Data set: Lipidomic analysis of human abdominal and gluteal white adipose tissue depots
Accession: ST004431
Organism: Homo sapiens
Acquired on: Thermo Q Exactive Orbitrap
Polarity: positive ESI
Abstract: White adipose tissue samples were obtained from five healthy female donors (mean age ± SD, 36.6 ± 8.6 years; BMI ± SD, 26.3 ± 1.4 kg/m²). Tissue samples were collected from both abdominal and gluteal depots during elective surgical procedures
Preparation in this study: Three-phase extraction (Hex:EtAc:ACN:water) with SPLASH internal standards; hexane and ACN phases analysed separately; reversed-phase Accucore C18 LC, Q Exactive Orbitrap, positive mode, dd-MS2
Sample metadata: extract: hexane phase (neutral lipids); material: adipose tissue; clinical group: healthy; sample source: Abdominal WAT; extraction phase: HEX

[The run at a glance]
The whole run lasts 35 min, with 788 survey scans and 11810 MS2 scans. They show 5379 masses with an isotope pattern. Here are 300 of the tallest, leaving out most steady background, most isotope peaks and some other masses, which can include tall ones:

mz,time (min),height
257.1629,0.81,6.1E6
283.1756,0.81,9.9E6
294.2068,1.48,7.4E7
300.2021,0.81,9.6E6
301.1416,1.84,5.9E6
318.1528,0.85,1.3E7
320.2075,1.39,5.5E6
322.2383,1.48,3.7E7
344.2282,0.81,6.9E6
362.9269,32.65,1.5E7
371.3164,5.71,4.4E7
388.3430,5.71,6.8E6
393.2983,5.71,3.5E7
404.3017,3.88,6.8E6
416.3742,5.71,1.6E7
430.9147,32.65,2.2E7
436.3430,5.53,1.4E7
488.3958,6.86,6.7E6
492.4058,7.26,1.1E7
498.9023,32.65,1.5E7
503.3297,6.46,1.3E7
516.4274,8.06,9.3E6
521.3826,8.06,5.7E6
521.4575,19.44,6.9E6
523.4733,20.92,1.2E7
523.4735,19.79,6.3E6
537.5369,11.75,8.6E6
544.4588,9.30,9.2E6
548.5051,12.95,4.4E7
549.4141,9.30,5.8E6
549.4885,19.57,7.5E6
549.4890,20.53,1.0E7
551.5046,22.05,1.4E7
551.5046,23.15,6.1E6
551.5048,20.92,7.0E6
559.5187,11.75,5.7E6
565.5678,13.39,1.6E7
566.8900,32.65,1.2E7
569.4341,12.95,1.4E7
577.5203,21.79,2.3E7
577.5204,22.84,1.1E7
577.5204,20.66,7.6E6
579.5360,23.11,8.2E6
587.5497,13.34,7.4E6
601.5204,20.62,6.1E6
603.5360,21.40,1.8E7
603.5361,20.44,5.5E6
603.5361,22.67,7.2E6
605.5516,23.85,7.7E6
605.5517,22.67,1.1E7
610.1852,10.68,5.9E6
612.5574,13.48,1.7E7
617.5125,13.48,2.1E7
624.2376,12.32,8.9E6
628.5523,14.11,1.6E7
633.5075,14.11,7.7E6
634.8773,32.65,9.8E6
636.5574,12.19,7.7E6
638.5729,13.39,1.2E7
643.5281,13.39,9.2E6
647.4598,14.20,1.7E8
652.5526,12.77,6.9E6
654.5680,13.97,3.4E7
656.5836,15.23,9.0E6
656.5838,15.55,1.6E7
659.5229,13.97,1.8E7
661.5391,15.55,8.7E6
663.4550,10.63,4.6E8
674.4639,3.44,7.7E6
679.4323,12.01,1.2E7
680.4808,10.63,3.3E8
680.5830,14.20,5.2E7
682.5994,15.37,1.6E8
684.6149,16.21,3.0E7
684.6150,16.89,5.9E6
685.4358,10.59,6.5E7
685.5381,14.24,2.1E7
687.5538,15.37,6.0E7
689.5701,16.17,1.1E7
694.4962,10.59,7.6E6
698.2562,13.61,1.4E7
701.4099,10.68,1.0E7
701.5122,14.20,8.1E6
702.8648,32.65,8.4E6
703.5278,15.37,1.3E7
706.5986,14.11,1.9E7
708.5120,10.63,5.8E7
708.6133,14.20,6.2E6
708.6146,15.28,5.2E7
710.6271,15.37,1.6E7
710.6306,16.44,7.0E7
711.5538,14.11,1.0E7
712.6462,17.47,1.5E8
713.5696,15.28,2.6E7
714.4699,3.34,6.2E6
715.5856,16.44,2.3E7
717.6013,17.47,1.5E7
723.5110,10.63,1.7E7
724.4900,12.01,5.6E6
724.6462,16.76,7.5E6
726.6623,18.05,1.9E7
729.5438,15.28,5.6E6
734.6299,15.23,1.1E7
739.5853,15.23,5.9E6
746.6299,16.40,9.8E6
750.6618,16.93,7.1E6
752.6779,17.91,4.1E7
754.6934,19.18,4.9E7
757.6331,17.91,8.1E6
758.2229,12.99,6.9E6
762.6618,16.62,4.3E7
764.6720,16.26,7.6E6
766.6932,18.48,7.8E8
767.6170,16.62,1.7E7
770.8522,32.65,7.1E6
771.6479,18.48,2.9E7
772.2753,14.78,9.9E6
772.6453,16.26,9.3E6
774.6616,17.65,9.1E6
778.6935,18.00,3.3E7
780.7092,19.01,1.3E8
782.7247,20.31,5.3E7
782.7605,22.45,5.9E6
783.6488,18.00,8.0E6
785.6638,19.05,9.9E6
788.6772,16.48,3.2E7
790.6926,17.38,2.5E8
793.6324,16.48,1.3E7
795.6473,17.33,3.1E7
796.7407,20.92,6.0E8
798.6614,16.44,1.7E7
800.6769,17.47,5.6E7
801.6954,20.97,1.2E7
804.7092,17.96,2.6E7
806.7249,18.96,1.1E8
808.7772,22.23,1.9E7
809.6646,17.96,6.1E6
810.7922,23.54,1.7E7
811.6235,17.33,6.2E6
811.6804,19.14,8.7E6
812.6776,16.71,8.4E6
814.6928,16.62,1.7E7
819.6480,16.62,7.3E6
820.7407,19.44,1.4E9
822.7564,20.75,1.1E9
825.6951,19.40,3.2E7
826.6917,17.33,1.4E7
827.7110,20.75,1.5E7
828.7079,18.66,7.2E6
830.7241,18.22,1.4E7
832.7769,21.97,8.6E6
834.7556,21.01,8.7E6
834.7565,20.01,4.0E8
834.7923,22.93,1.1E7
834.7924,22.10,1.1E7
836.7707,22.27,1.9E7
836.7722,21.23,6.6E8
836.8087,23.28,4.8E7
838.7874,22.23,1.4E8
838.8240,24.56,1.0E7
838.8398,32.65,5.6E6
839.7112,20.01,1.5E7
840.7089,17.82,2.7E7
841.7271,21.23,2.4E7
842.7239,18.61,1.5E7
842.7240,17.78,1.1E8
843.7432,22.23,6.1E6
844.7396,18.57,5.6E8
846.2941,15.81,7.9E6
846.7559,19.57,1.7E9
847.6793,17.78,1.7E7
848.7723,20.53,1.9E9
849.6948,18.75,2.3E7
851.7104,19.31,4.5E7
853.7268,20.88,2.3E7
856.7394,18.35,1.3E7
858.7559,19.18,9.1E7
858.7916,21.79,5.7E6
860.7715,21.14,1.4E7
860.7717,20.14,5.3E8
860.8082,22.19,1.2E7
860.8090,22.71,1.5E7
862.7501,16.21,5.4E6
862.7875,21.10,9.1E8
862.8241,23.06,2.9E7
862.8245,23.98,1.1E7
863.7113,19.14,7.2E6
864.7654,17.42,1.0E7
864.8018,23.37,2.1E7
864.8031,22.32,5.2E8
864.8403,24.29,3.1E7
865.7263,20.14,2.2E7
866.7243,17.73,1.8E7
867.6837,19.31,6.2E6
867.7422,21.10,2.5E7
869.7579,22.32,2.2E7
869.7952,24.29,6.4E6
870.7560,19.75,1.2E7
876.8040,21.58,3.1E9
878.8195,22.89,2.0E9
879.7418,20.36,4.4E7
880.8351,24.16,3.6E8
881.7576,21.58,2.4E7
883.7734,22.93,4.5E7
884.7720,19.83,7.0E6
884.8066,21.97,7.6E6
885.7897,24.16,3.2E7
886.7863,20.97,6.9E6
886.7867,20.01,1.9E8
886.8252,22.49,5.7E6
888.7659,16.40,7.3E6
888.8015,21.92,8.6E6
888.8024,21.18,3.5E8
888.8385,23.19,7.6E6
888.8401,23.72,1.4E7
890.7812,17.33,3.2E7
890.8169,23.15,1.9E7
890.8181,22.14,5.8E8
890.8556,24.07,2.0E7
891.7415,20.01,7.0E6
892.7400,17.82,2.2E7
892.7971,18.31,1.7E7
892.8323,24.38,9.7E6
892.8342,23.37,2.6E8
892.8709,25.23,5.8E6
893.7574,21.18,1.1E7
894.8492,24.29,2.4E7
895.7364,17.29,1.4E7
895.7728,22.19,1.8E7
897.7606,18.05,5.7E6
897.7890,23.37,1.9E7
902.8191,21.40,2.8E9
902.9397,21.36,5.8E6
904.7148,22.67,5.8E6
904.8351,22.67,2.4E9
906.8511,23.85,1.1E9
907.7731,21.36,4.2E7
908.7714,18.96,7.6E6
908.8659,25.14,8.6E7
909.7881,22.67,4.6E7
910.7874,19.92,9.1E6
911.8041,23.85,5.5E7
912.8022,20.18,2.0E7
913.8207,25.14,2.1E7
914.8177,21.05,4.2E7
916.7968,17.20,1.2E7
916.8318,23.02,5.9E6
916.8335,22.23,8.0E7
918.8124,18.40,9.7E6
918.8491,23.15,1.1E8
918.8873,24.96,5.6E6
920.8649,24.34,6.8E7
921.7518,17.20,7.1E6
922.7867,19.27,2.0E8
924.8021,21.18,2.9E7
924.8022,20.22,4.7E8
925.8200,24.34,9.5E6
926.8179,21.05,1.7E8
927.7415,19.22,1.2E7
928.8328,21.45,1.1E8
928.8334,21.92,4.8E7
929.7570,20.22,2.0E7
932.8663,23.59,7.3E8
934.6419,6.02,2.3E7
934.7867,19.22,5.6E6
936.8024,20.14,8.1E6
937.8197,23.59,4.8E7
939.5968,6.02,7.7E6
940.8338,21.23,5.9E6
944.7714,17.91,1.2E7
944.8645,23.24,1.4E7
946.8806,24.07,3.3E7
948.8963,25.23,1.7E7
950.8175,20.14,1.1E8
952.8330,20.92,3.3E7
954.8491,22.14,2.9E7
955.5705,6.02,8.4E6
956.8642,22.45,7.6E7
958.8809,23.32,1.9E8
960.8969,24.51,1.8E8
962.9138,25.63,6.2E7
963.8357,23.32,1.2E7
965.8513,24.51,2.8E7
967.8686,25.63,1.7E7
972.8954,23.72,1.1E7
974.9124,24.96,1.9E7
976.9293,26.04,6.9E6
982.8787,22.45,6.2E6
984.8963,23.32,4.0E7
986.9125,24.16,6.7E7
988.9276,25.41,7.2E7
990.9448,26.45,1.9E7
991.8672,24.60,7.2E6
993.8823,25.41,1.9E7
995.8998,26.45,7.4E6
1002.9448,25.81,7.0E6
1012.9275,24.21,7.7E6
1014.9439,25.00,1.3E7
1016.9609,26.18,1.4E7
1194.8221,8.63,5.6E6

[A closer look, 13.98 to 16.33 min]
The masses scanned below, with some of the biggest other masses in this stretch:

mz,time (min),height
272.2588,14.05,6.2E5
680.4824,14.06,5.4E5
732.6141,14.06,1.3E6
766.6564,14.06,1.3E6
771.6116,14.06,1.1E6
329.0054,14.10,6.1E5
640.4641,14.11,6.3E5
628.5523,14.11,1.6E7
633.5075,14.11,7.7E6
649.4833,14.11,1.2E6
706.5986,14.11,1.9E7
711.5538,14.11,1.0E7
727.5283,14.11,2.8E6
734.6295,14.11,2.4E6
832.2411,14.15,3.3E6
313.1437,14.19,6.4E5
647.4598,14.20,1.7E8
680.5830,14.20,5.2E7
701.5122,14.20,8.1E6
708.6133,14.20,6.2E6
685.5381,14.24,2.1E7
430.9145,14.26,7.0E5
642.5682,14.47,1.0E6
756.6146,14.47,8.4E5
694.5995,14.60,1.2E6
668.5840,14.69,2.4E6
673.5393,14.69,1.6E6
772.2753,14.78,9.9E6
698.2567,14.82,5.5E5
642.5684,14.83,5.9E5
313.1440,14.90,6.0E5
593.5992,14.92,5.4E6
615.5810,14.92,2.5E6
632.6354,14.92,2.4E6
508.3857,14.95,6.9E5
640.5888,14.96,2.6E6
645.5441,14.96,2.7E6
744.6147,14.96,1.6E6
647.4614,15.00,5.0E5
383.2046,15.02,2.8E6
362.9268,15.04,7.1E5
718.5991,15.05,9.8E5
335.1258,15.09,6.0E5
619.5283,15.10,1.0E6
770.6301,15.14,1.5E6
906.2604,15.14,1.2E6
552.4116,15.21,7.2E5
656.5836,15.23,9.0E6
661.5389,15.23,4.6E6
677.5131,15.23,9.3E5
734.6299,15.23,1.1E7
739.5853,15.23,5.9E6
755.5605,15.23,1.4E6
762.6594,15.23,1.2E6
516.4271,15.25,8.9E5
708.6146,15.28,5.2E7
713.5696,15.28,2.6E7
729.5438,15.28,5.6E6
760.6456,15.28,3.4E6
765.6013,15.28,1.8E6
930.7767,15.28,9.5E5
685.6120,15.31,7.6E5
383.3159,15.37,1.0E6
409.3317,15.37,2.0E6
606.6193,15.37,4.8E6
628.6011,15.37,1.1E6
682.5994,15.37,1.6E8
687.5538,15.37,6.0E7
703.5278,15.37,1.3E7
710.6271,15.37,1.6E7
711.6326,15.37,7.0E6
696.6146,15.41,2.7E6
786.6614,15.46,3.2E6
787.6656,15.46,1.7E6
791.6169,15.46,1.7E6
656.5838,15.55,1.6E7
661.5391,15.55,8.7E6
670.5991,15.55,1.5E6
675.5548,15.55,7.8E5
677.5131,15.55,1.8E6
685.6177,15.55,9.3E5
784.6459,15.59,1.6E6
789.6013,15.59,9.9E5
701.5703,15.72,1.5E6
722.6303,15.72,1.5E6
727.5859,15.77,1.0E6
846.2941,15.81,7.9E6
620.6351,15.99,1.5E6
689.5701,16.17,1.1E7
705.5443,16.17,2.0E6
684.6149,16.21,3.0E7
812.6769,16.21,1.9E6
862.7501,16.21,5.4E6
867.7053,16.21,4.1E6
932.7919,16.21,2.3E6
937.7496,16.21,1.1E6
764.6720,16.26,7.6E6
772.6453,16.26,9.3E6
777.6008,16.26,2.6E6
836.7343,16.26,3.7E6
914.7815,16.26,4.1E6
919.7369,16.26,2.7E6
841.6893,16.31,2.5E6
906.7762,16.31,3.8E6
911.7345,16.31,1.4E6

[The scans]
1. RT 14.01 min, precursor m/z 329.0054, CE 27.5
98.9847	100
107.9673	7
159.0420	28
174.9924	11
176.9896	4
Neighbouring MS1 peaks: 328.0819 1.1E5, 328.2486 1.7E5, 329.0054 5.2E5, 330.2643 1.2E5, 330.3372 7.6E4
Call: Tentative composition C9H19Cl3O4P+. What was isolated is the M+2 isotope of that ion. Confidence 0.86.

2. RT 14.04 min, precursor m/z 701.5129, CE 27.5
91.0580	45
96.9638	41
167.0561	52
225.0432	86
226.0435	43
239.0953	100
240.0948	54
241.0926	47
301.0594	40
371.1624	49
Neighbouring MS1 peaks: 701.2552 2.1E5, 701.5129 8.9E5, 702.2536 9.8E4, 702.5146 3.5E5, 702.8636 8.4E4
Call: The ion is C41H74KO6+. Another ion of the same compound would help confirm this. Much of the strong signal is not assigned to this ion.

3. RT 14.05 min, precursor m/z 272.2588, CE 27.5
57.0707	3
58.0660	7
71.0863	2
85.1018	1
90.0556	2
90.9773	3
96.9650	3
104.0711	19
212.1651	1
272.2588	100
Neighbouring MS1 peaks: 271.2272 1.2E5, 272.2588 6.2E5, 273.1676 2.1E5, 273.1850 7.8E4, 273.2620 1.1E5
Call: [M+H]+ of C16H33NO2; a weak lead is 2-(Dodecyldimethylammonio)acetate, CCCCCCCCCCCC[N+](C)(C)CC(=O)[O-] or something close to it. Confidence 0.70. Likely class: Carboxylic acids and derivatives.
Peak assignments: 57.0707 = C4H9+; 58.0660 = C3H8N+; 71.0863 = C5H11+; 85.1018 = C6H13+; 90.0556 = C3H8NO2+; 104.0711 = C4H10NO2+; 272.2588 = precursor

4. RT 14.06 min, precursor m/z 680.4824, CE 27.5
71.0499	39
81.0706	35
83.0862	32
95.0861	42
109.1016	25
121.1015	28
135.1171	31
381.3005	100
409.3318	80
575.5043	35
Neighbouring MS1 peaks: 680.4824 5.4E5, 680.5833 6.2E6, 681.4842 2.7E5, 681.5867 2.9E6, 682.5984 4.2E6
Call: The ion is C42H67NO4P+. Another ion of the same compound would help confirm this. Confidence 0.96. The spectrum may be mixed.
Peak assignments: 71.0499 = C4H7O+; 81.0706 = C6H9+; 83.0862 = C6H11+; 95.0861 = C7H11+; 109.1016 = C8H13+

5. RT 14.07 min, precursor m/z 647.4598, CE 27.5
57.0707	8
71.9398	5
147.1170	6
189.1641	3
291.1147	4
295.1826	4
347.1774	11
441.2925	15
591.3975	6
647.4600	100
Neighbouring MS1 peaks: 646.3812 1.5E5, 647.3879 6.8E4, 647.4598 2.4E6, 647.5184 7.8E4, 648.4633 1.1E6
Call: Tentatively Irgafos 168, CC(C)(C)c1ccc(OP(Oc2ccc(C(C)(C)C)cc2C(C)(C)C)Oc2ccc(C(C)(C)C)cc2C(C)(C)C)c(C(C)(C)C)c1 (C42H63O3P, [M+H]+). Confidence 0.61. Likely class: Benzene and substituted derivatives.
Peak assignments: 57.0707 = C4H9+; 147.1170 = C11H15+; 189.1641 = C14H21+; 591.3975 = C38H56O3P+ loss of C4H8; 647.4600 = precursor
Chance of each structure for C42H63O3P [M+H]+: 0.61 Irgafos 168, CC(C)(C)c1ccc(OP(Oc2ccc(C(C)(C)C)cc2C(C)(C)C)Oc2ccc(C(C)(C)C)cc2C(C)(C)C)c(C(C)(C)C)c1; 0.07 tris(3,5-ditert-butylphenyl) phosphite, CC(C)(C)c1cc(OP(Oc2cc(C(C)(C)C)cc(C(C)(C)C)c2)Oc2cc(C(C)(C)C)cc(C(C)(C)C)c2)cc(C(C)(C)C)c1; 0.32 something else

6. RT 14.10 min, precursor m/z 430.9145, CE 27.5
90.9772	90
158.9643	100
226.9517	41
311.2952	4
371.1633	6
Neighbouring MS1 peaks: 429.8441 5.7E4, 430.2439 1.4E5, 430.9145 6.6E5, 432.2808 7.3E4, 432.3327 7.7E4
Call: Likely salt cluster ion. Confidence 0.84.

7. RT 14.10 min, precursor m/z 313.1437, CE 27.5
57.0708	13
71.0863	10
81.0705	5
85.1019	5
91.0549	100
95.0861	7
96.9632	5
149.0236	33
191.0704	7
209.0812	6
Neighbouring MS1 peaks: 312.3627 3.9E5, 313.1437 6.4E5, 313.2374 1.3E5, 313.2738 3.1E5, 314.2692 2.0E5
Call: [M+H]+ of C19H20O4; probably Benzyl butyl phthalate, CCCCOC(=O)c1ccccc1C(=O)OCc1ccccc1 or a near isomer. Confidence 0.89. Likely class: Benzene and substituted derivatives. The spectrum may be mixed.
Peak assignments: 57.0708 = C4H9+; 71.0863 = C5H11+; 81.0705 = C6H9+; 85.1019 = C6H13+; 91.0549 = C7H7+; 95.0861 = C7H11+; 149.0236 = C8H5O3+; 191.0704 = C11H11O3+; 209.0812 = C11H13O4+

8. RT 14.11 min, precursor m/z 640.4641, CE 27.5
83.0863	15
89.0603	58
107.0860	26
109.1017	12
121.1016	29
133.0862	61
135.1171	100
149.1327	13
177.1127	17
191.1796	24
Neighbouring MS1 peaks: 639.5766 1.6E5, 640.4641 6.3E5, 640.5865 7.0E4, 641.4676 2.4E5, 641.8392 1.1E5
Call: Tentative composition C32H66NO11+. This spectrum alone may not be enough to confirm it. Confidence 0.79.
Peak assignments: 83.0863 = C6H11+; 89.0603 = C4H9O2+; 107.0860 = C8H11+; 109.1017 = C8H13+; 133.0862 = C6H13O3+; 149.1327 = C11H17+; 177.1127 = C8H17O4+; 191.1796 = C14H23+

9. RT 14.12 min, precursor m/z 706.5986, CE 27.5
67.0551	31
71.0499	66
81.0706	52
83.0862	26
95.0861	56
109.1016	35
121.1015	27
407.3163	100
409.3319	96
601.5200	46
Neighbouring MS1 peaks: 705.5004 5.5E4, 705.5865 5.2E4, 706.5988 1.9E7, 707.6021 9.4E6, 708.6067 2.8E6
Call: Ion C43H80NO6+, likely [M+NH4]+ of C43H76O6; structure open. Confidence 0.94. Likely class: Glycerolipids.
Peak assignments: 67.0551 = C5H7+; 71.0499 = C4H7O+; 81.0706 = C6H9+; 83.0862 = C6H11+; 95.0861 = C7H11+; 109.1016 = C8H13+; 407.3163 = C25H43O4+; 409.3319 = C25H45O4+; 601.5200 = C39H69O4+

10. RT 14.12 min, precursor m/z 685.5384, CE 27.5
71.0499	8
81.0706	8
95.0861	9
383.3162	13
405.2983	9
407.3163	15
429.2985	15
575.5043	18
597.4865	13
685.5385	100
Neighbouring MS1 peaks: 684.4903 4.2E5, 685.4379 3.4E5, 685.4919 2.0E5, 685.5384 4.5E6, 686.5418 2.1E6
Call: Comes out with scan 2, and the two masses fit one molecule, C41H74O6, as [M+K]+ there and [M+Na]+ here. The ion is then C41H74NaO6+.
Peak assignments: 71.0499 = C4H7O+; 81.0706 = C6H9+; 95.0861 = C7H11+; 405.2983 = C23H42NaO4+; 429.2985 = C25H42NaO4+; 597.4865 = C37H66NaO4+ loss of C4H8O2; 685.5385 = precursor

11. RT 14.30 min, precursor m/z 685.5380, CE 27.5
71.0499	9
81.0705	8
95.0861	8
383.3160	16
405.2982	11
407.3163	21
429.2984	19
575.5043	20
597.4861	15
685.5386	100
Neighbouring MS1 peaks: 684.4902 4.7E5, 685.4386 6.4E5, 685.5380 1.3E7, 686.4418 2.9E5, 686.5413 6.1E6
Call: This mass peaks at the same time as that of scan 2, and the two masses fit one molecule, C41H74O6, as [M+K]+ there and [M+Na]+ here. So this ion is probably C41H74NaO6+.
Peak assignments: 71.0499 = C4H7O+; 81.0705 = C6H9+; 95.0861 = C7H11+; 383.3160 = C21H44NaO4+; 405.2982 = C23H42NaO4+; 429.2984 = C25H42NaO4+; 685.5386 = precursor

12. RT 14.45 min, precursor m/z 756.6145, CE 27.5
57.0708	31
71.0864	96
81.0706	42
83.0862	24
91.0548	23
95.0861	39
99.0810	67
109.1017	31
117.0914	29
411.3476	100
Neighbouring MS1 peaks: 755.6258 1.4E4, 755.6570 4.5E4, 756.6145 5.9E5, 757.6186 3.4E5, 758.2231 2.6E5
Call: Lipid: TG 44:6 (C47H78O6, [M+NH4]+).
Peak assignments: 57.0708 = C4H9+; 71.0864 = C5H11+; 81.0706 = C6H9+; 83.0862 = C6H11+; 91.0548 = C7H7+; 95.0861 = C7H11+; 99.0810 = C6H11O+; 109.1017 = C8H13+; 117.0914 = C6H13O2+; 411.3476 = C25H47O4+

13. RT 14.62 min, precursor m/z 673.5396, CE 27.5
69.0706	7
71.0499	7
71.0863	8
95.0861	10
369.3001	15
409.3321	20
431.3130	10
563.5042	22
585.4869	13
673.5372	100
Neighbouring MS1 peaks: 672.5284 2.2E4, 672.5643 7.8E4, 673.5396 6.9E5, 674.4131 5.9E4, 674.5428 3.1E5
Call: Ion C40H74NaO6+, likely [M+Na]+ of C40H74O6; structure open. Confidence 0.96. Likely class: Glycerolipids.
Peak assignments: 69.0706 = C5H9+; 71.0499 = C4H7O+; 71.0863 = C5H11+; 95.0861 = C7H11+; 369.3001 = C20H42NaO4+; 563.5042 = C34H68NaO4+; 585.4869 = C36H66NaO4+ loss of C4H8O2; 673.5372 = precursor

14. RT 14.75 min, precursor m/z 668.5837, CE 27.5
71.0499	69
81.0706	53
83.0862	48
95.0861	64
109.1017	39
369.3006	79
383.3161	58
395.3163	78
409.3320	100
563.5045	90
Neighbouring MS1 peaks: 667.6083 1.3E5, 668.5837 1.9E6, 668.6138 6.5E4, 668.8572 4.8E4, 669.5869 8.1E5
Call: Elutes with scan 13, and the two masses fit one molecule, C40H74O6, as [M+Na]+ there and [M+NH4]+ here. That would make the ion C40H78NO6+.
Peak assignments: 71.0499 = C4H7O+; 81.0706 = C6H9+; 83.0862 = C6H11+; 95.0861 = C7H11+; 109.1017 = C8H13+; 369.3006 = C22H41O4+; 395.3163 = C24H43O4+; 409.3320 = C25H45O4+; 563.5045 = C36H67O4+

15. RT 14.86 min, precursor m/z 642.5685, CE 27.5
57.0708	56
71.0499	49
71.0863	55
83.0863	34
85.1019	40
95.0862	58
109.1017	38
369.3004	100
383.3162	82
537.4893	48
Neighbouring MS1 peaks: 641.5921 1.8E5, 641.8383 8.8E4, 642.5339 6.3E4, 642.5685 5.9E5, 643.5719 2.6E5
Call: The ion is C38H76NO6+. Confidence 0.99. Likely class: Glycerolipids.
Peak assignments: 57.0708 = C4H9+; 71.0499 = C4H7O+; 71.0863 = C5H11+; 83.0863 = C6H11+; 85.1019 = C6H13+; 95.0862 = C7H11+; 109.1017 = C8H13+; 383.3162 = C23H43O4+; 537.4893 = C34H65O4+

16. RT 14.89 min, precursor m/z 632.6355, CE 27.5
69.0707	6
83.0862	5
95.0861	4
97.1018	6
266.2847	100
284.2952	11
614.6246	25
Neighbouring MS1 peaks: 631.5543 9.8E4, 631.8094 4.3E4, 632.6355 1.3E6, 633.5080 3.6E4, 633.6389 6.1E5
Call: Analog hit: Cer 42:1;O2 | [M+H]+ | delta -18.0106 | -H2O. (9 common, 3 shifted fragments) Ion formula C42H82NO2+. The link is tentative.
Peak assignments: 95.0861 = C7H11+; 97.1018 = C7H13+; 266.2847 = C18H36N+; 284.2952 = C18H38NO+; 614.6246 = C42H80NO+ loss of H2O

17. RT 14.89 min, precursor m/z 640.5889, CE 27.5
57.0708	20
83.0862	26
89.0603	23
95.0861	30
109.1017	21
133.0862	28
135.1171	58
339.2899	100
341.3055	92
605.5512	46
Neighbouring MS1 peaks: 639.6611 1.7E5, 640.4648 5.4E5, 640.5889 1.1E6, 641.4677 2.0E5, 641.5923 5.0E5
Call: Fragments are those of a diacylglycerol. Mass fits DG 18:0_18:1, C39H74O5, as [M+NH4]+.
Peak assignments: 57.0708 = C4H9+; 83.0862 = C6H11+; 95.0861 = C7H11+; 109.1017 = C8H13+; 339.2899 = C21H39O3+; 341.3055 = C21H41O3+; 605.5512 = C39H73O4+ loss of H2O + NH3

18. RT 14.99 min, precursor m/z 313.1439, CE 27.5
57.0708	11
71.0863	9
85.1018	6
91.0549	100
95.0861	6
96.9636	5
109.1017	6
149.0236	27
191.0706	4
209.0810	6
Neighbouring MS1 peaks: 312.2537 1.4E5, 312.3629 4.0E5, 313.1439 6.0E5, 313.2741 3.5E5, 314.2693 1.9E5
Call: [M+H]+ of C19H20O4; probably Benzyl butyl phthalate, CCCCOC(=O)c1ccccc1C(=O)OCc1ccccc1 or a near isomer. Confidence 0.89. Likely class: Benzene and substituted derivatives. The spectrum may be mixed.
Peak assignments: 57.0708 = C4H9+; 71.0863 = C5H11+; 85.1018 = C6H13+; 91.0549 = C7H7+; 95.0861 = C7H11+; 109.1017 = C8H13+; 149.0236 = C8H5O3+; 191.0706 = C11H11O3+; 209.0810 = C11H13O4+

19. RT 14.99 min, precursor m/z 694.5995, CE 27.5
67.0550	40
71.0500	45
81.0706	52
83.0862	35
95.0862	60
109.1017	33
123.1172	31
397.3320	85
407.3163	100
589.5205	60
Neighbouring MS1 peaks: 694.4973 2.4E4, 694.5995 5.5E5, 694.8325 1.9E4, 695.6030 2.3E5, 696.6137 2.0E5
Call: Tentative composition C42H80NO6+.
Peak assignments: 67.0550 = C5H7+; 71.0500 = C4H7O+; 81.0706 = C6H9+; 83.0862 = C6H11+; 95.0862 = C7H11+; 109.1017 = C8H13+; 397.3320 = C24H45O4+; 407.3163 = C25H43O4+; 589.5205 = C38H69O4+

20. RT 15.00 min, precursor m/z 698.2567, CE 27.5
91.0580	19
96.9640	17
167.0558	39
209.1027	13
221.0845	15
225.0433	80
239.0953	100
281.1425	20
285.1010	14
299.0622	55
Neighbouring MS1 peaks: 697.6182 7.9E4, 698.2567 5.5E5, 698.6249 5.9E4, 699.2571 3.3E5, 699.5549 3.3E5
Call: Likely siloxane background ion. Confidence 0.95.

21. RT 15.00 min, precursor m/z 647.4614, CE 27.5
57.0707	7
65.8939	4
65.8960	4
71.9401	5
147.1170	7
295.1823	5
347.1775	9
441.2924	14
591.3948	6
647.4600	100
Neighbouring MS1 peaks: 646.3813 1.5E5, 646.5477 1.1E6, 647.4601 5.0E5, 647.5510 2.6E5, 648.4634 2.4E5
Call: Tentatively Irgafos 168, CC(C)(C)c1ccc(OP(Oc2ccc(C(C)(C)C)cc2C(C)(C)C)Oc2ccc(C(C)(C)C)cc2C(C)(C)C)c(C(C)(C)C)c1 (C42H63O3P, [M+H]+).

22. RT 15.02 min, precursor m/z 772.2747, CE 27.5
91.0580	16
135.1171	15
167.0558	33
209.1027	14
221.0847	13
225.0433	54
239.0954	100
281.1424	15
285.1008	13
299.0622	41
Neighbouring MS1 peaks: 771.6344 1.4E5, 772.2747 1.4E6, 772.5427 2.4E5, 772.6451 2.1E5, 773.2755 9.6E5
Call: Likely siloxane background ion. This scan alone may not settle the call. Confidence 0.93.

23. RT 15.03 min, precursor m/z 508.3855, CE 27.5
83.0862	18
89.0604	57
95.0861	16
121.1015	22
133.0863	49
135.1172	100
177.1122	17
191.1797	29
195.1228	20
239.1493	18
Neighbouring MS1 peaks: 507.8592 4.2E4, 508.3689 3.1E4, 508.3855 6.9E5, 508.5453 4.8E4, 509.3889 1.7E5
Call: Ion C26H54NO8+, likely [M+NH4]+ of C26H50O8; structure open. Confidence 0.78.
Peak assignments: 83.0862 = C6H11+; 89.0604 = C4H9O2+; 95.0861 = C7H11+; 133.0863 = C6H13O3+; 177.1122 = C8H17O4+; 191.1797 = C14H23+; 195.1228 = C8H19O5+; 239.1493 = C10H23O6+

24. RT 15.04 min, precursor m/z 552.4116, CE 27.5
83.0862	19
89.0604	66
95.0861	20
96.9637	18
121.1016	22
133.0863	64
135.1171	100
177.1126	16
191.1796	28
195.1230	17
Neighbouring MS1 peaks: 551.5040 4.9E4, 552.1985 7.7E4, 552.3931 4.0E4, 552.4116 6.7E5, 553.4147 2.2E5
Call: Tentative composition C28H58NO9+. Confidence 0.64.
Peak assignments: 83.0862 = C6H11+; 89.0604 = C4H9O2+; 95.0861 = C7H11+; 133.0863 = C6H13O3+; 177.1126 = C8H17O4+; 191.1796 = C14H23+; 195.1230 = C8H19O5+

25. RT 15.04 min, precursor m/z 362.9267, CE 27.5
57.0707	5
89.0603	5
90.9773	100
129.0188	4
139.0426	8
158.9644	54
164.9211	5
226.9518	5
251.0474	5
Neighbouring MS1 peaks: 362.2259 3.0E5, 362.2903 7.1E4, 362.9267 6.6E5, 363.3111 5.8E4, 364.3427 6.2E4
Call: Likely salt cluster ion. Confidence 0.94.

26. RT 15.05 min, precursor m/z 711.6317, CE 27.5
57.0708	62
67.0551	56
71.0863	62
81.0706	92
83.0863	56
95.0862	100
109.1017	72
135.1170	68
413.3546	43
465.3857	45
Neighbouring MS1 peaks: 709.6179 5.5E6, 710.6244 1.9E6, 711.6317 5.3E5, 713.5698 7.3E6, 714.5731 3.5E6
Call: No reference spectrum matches. No confident formula. By mass alone: 109.1017 C8H13+, 95.0862 C7H11+, 83.0863 C6H11+, 81.0706 C6H9+, 71.0863 C5H11+, 67.0551 C5H7+, 57.0708 C4H9+.

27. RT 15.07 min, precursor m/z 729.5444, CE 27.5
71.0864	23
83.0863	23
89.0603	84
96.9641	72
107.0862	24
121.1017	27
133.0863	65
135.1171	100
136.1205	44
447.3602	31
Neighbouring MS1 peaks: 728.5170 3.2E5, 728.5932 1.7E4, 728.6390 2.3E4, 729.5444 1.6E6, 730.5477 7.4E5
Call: Tentative composition C43H78KO6+.
Peak assignments: 71.0864 = C5H11+; 83.0863 = C6H11+; 107.0862 = C8H11+

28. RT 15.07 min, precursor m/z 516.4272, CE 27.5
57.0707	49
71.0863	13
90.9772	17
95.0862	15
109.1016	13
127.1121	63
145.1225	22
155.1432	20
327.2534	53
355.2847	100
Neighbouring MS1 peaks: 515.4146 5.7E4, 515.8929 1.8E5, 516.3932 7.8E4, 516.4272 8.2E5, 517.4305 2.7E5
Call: The ion is C29H58NO6+. Confidence 1.00. Likely class: Glycerolipids.
Peak assignments: 57.0707 = C4H9+; 71.0863 = C5H11+; 95.0862 = C7H11+; 109.1016 = C8H13+; 127.1121 = C8H15O+; 145.1225 = C8H17O2+; 155.1432 = C10H19O+; 327.2534 = C19H35O4+

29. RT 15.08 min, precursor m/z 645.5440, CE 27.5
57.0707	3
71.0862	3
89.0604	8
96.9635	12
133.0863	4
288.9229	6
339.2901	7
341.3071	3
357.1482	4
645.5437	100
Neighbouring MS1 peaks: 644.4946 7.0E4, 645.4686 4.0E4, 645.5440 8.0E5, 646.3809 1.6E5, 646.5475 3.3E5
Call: Appears at about the same time as scan 17, and together they fit one molecule, C39H74O5, as [M+NH4]+ there and [M+Na]+ here. That would make the ion C39H74NaO5+.

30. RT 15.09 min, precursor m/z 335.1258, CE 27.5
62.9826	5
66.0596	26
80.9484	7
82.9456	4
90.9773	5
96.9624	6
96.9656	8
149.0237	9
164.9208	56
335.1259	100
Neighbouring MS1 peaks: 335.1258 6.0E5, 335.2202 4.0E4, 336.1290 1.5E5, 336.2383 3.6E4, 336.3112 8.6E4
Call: The ion is C19H20NaO4+. Another ion of the same compound would help confirm this.

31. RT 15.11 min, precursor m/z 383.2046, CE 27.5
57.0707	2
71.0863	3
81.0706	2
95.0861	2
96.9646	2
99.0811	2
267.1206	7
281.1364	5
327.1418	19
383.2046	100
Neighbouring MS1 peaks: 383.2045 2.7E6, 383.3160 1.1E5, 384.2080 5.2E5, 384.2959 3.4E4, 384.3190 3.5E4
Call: The ion is C18H32NaO7+.

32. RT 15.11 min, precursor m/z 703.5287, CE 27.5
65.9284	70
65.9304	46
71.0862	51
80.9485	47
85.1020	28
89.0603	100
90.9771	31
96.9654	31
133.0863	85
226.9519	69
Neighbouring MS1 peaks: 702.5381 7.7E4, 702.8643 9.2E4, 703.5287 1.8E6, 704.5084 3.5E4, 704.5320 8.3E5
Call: The ion is C41H76KO6+. Another ion of the same compound would help confirm this.

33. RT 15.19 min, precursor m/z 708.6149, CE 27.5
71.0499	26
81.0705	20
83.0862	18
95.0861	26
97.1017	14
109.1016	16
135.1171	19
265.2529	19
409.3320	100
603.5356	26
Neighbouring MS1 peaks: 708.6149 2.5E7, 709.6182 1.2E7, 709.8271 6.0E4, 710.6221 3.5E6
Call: Comes out with scan 27, and together they fit one molecule, C43H78O6, as [M+K]+ there and [M+NH4]+ here. triacylglycerol; TG 40:2; C43H78O6; [M+NH4]+.
Peak assignments: 71.0499 = C4H7O+; 81.0705 = C6H9+; 83.0862 = C6H11+; 95.0861 = C7H11+; 97.1017 = C7H13+; 109.1016 = C8H13+; 409.3320 = C25H45O4+; 603.5356 = C39H71O4+

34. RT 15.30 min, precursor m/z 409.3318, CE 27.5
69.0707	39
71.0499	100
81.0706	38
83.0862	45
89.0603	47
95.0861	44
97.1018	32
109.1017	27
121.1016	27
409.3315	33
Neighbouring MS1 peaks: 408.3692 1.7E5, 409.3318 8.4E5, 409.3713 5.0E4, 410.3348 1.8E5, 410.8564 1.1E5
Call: The ion is C25H45O4+. Possibly formed in the source. Confidence 0.98.
Peak assignments: 69.0707 = C5H9+; 71.0499 = C4H7O+; 81.0706 = C6H9+; 83.0862 = C6H11+; 95.0861 = C7H11+; 97.1018 = C7H13+; 109.1017 = C8H13+; 409.3315 = precursor

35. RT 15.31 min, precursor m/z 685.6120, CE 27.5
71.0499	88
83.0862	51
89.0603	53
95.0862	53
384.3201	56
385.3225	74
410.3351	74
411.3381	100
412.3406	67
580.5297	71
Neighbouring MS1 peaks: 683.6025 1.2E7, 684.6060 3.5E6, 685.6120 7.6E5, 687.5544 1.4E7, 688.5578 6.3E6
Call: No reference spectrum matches. No confident formula. By mass alone: 95.0862 C7H11+, 89.0603 C4H9O2+, 83.0862 C6H11+, 71.0499 C4H7O+. Often a marker: 89.0603 (polyethylene glycol unit); isomers are possible.

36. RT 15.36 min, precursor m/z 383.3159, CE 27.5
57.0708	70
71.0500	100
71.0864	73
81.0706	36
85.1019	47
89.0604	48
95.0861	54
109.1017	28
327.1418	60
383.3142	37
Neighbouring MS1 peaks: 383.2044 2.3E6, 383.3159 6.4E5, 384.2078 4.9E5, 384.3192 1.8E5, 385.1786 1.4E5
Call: The ion is C23H43O4+. Confidence 1.00. Likely class: Glycerolipids. Possibly formed in the source.
Peak assignments: 57.0708 = C4H9+; 71.0500 = C4H7O+; 71.0864 = C5H11+; 81.0706 = C6H9+; 85.1019 = C6H13+; 95.0861 = C7H11+; 109.1017 = C8H13+; 383.3142 = precursor

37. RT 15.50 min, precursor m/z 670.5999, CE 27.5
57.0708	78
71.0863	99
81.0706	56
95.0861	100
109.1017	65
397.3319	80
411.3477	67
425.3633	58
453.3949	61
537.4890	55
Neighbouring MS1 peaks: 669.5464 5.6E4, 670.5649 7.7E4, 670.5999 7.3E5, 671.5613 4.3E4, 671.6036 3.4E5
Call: triacylglycerol; TG 37:0; C40H76O6; [M+NH4]+.
Peak assignments: 57.0708 = C4H9+; 71.0863 = C5H11+; 81.0706 = C6H9+; 95.0861 = C7H11+; 109.1017 = C8H13+; 397.3319 = C24H45O4+; 411.3477 = C25H47O4+; 425.3633 = C26H49O4+; 453.3949 = C28H53O4+; 537.4890 = C34H65O4+

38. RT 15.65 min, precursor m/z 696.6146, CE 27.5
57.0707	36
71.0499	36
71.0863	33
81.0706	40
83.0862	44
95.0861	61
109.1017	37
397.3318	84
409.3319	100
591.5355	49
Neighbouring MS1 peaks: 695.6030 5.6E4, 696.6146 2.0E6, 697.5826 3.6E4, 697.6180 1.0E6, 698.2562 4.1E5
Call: Tentative composition C42H82NO6+.
Peak assignments: 57.0707 = C4H9+; 71.0499 = C4H7O+; 71.0863 = C5H11+; 81.0706 = C6H9+; 83.0862 = C6H11+; 95.0861 = C7H11+; 109.1017 = C8H13+; 409.3319 = C25H45O4+; 591.5355 = C38H71O4+

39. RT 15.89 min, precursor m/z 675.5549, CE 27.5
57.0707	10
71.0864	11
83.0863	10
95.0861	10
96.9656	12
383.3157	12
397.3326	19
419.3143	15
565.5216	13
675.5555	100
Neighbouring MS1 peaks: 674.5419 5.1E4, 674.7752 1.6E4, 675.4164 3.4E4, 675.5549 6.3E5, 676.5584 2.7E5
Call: This mass peaks at the same time as that of scan 37, and the two masses fit one molecule, C40H76O6, as [M+NH4]+ there and [M+Na]+ here. That would make the ion C40H76NaO6+.
Peak assignments: 57.0707 = C4H9+; 71.0864 = C5H11+; 83.0863 = C6H11+; 95.0861 = C7H11+; 383.3157 = C21H44NaO4+; 397.3326 = C24H45O4+; 419.3143 = C24H44NaO4+; 675.5555 = precursor

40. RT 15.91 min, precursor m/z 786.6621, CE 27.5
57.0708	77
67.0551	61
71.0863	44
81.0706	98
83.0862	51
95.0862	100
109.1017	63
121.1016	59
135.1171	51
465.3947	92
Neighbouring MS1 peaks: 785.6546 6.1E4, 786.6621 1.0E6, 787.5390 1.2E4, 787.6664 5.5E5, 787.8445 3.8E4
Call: Ion C49H88NO6+, likely [M+NH4]+ of C49H84O6; structure open. Confidence 0.87. Likely class: Glycerolipids.
Peak assignments: 57.0708 = C4H9+; 67.0551 = C5H7+; 71.0863 = C5H11+; 81.0706 = C6H9+; 83.0862 = C6H11+; 95.0862 = C7H11+; 109.1017 = C8H13+; 465.3947 = C29H53O4+

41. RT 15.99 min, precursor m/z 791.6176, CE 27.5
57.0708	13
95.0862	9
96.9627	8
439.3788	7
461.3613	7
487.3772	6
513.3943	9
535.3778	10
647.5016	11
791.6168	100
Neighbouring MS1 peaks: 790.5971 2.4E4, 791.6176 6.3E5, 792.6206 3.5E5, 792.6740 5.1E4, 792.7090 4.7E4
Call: Comes out with scan 40, and together they fit one molecule, C49H84O6, as [M+NH4]+ there and [M+Na]+ here. That would make the ion C49H84NaO6+.
Peak assignments: 57.0708 = C4H9+; 95.0862 = C7H11+; 439.3788 = C25H52NaO4+; 461.3613 = C27H50NaO4+; 487.3772 = C29H52NaO4+; 513.3943 = C31H54NaO4+; 535.3778 = C33H52NaO4+; 791.6168 = precursor

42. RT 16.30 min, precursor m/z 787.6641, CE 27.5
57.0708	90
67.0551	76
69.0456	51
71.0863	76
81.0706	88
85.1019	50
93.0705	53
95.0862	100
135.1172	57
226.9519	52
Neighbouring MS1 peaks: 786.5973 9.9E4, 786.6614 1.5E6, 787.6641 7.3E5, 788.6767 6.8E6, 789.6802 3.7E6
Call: Tentative composition C49H88NO6+.

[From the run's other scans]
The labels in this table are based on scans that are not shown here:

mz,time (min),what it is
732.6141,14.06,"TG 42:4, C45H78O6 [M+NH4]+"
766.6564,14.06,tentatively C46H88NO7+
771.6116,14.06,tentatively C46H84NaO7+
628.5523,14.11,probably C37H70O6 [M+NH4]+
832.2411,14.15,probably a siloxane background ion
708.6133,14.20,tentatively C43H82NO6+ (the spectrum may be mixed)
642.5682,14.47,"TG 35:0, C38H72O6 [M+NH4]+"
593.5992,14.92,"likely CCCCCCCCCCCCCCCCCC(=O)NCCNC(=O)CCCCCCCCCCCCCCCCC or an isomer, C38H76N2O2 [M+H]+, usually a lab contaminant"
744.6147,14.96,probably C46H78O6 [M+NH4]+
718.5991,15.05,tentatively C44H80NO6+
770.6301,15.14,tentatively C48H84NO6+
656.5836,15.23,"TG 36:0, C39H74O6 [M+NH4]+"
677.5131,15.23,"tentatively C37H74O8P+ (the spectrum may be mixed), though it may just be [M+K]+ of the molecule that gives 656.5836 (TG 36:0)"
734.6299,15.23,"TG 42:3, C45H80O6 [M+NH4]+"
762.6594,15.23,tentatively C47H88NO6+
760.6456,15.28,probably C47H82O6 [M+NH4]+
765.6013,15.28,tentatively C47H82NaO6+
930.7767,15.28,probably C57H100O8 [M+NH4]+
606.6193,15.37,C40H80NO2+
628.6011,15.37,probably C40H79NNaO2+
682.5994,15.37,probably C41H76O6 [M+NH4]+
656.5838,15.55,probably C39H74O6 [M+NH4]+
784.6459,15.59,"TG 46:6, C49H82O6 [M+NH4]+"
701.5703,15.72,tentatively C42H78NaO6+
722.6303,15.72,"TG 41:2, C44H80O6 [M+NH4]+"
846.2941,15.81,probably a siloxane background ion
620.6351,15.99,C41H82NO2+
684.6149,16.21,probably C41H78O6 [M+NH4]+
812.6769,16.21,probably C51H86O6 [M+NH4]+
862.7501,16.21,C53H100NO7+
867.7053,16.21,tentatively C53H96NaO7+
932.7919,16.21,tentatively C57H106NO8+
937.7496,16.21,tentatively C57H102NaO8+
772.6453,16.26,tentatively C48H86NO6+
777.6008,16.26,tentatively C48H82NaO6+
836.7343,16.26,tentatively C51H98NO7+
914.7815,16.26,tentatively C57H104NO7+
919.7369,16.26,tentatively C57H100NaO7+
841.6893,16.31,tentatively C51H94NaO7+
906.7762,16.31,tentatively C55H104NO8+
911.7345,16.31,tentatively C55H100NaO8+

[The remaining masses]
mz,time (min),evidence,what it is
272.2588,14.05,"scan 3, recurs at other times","tentatively 2-(Dodecyldimethylammonio)acetate or an isomer, C16H33NO2 [M+H]+, usually a lab contaminant (perhaps background, or a peak's tail)"
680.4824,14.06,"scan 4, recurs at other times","probably C42H67NO4P+ (the spectrum may be mixed) (perhaps background, or a peak's tail)"
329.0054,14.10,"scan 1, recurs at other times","perhaps an isotope peak of C9H19Cl3O4P+ (perhaps background, or a peak's tail)"
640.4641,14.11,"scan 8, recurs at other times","tentatively C32H66NO11+ (perhaps background, or a peak's tail)"
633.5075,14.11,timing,probably [M+Na]+ of the molecule that gives 628.5523 (C37H70O6)
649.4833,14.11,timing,probably [M+K]+ of the molecule that gives 628.5523 (C37H70O6)
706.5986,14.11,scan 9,probably C43H76O6 [M+NH4]+
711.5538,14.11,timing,probably [M+Na]+ of the molecule that gives 706.5986 (C43H76O6)
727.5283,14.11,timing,probably [M+K]+ of the molecule that gives 706.5986 (C43H76O6)
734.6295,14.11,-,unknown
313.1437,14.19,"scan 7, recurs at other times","likely Benzyl butyl phthalate or an isomer, C19H20O4 [M+H]+ (the spectrum may be mixed), usually a lab contaminant (perhaps background, or a peak's tail)"
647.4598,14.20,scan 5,"tentatively Irgafos 168, C42H63O3P [M+H]+, usually a lab contaminant"
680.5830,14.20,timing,probably [M+NH4]+ of the molecule that gives 685.5381 (C41H74O6)
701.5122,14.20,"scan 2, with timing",probably [M+K]+ of the molecule that gives 685.5381 (C41H74O6)
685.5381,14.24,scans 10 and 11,probably C41H74O6 [M+Na]+
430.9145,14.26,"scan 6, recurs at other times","probably a salt cluster ion (perhaps background, or a peak's tail)"
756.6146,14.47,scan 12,"TG 44:6, C47H78O6 [M+NH4]+"
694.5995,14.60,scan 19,tentatively C42H80NO6+
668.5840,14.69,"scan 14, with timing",probably [M+NH4]+ of the molecule that gives 673.5393 (C40H74O6)
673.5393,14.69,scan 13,probably C40H74O6 [M+Na]+
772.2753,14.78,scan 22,probably a siloxane background ion
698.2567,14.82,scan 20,probably a siloxane background ion
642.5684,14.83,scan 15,C38H76NO6+
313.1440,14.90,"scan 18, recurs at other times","likely Benzyl butyl phthalate or an isomer, C19H20O4 [M+H]+ (the spectrum may be mixed), usually a lab contaminant (perhaps background, or a peak's tail)"
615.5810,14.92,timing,"probably [M+Na]+ of the molecule that gives 593.5992 (C38H76N2O2), usually a lab contaminant"
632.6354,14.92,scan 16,C42H82NO2+
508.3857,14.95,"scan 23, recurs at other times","probably C26H50O8 [M+NH4]+ (perhaps background, or a peak's tail)"
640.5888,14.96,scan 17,"DG 18:0_18:1, C39H74O5 [M+NH4]+"
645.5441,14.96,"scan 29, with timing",probably [M+Na]+ of the molecule that gives 640.5888 (DG 18:0_18:1)
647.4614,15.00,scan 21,"tentatively Irgafos 168, C42H63O3P [M+H]+, usually a lab contaminant"
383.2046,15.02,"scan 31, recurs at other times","probably C18H32NaO7+ (perhaps background, or a peak's tail)"
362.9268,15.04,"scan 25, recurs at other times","probably a salt cluster ion (perhaps background, or a peak's tail)"
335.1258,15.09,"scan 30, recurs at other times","probably C19H20NaO4+ (perhaps background, or a peak's tail)"
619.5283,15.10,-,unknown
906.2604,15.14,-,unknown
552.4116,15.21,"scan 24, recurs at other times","tentatively C28H58NO9+ (perhaps background, or a peak's tail)"
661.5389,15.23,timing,probably [M+Na]+ of the molecule that gives 656.5836 (TG 36:0)
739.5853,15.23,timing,probably [M+Na]+ of the molecule that gives 734.6299 (TG 42:3)
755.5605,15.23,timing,probably [M+K]+ of the molecule that gives 734.6299 (TG 42:3)
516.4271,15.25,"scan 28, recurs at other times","C29H58NO6+ (perhaps background, or a peak's tail)"
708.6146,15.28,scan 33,"TG 40:2, C43H78O6 [M+NH4]+"
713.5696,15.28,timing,probably [M+Na]+ of the molecule that gives 708.6146 (TG 40:2)
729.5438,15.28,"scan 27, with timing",probably [M+K]+ of the molecule that gives 708.6146 (TG 40:2)
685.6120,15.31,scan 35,unknown
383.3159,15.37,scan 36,C23H43O4+
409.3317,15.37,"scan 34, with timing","C25H45O4+, probably an in-source fragment of the molecule that gives 696.6146 (tentatively C42H82NO6+)"
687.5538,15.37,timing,probably [M+Na]+ of the molecule that gives 682.5994 (C41H76O6)
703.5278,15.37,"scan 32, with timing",probably [M+K]+ of the molecule that gives 682.5994 (C41H76O6)
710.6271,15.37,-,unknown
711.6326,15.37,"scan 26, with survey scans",probably an isotope peak of 710.6271
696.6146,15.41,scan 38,tentatively C42H82NO6+
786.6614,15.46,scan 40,probably C49H84O6 [M+NH4]+
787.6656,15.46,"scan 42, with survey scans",probably an isotope peak of 786.6614
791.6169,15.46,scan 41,tentatively C49H84NaO6+
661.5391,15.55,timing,probably [M+Na]+ of the molecule that gives 656.5838 (C39H74O6)
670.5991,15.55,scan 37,"TG 37:0, C40H76O6 [M+NH4]+"
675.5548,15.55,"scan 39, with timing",probably [M+Na]+ of the molecule that gives 670.5991 (TG 37:0)
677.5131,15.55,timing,probably [M+K]+ of the molecule that gives 656.5838 (C39H74O6)
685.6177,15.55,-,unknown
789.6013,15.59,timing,probably [M+Na]+ of the molecule that gives 784.6459 (TG 46:6)
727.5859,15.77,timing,probably [M+Na]+ of the molecule that gives 722.6303 (TG 41:2)
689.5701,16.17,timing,probably [M+Na]+ of the molecule that gives 684.6149 (C41H78O6)
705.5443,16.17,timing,probably [M+K]+ of the molecule that gives 684.6149 (C41H78O6)
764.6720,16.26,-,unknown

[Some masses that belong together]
- At 14.11 min, 3 masses probably come from one molecule, C43H76O6: 706.5986 [M+NH4]+, 711.5538 [M+Na]+ and 727.5283 [M+K]+.
- At 14.11 min, 3 masses probably come from one molecule, C37H70O6: 628.5523 [M+NH4]+, 633.5075 [M+Na]+ and 649.4833 [M+K]+.
- At 14.24 min, 3 masses probably come from one molecule, C41H74O6: 685.5381 [M+Na]+, 680.5830 [M+NH4]+ and 701.5122 [M+K]+.
- At 14.69 min, 2 masses probably come from one molecule, C40H74O6: 673.5393 [M+Na]+ and 668.5840 [M+NH4]+.
- At 14.92 min, 2 masses probably come from one molecule, likely CCCCCCCCCCCCCCCCCC(=O)NCCNC(=O)CCCCCCCCCCCCCCCCC or an isomer (C38H76N2O2), usually a lab contaminant: 593.5992 [M+H]+ and 615.5810 [M+Na]+.
- At 14.96 min, 2 masses probably come from one molecule, DG 18:0_18:1 (C39H74O5): 640.5888 [M+NH4]+ and 645.5441 [M+Na]+.
- At 15.23 min, 3 masses probably come from one molecule, TG 42:3 (C45H80O6): 734.6299 [M+NH4]+, 739.5853 [M+Na]+ and 755.5605 [M+K]+.
- At 15.23 min, 2 masses probably come from one molecule, TG 36:0 (C39H74O6): 656.5836 [M+NH4]+ and 661.5389 [M+Na]+.
- At 15.28 min, 3 masses probably come from one molecule, TG 40:2 (C43H78O6): 708.6146 [M+NH4]+, 713.5696 [M+Na]+ and 729.5438 [M+K]+.
- At 15.37 min, 3 masses probably come from one molecule, C41H76O6: 682.5994 [M+NH4]+, 687.5538 [M+Na]+ and 703.5278 [M+K]+.
- At 15.55 min, 2 masses probably come from one molecule, TG 37:0 (C40H76O6): 670.5991 [M+NH4]+ and 675.5548 [M+Na]+.
- At 15.55 min, 3 masses probably come from one molecule, C39H74O6: 656.5838 [M+NH4]+, 661.5391 [M+Na]+ and 677.5131 [M+K]+.
- At 15.59 min, 2 masses probably come from one molecule, TG 46:6 (C49H82O6): 784.6459 [M+NH4]+ and 789.6013 [M+Na]+.
- At 15.72 min, 2 masses probably come from one molecule, TG 41:2 (C44H80O6): 722.6303 [M+NH4]+ and 727.5859 [M+Na]+.
- At 16.21 min, 3 masses probably come from one molecule, C41H78O6: 684.6149 [M+NH4]+, 689.5701 [M+Na]+ and 705.5443 [M+K]+.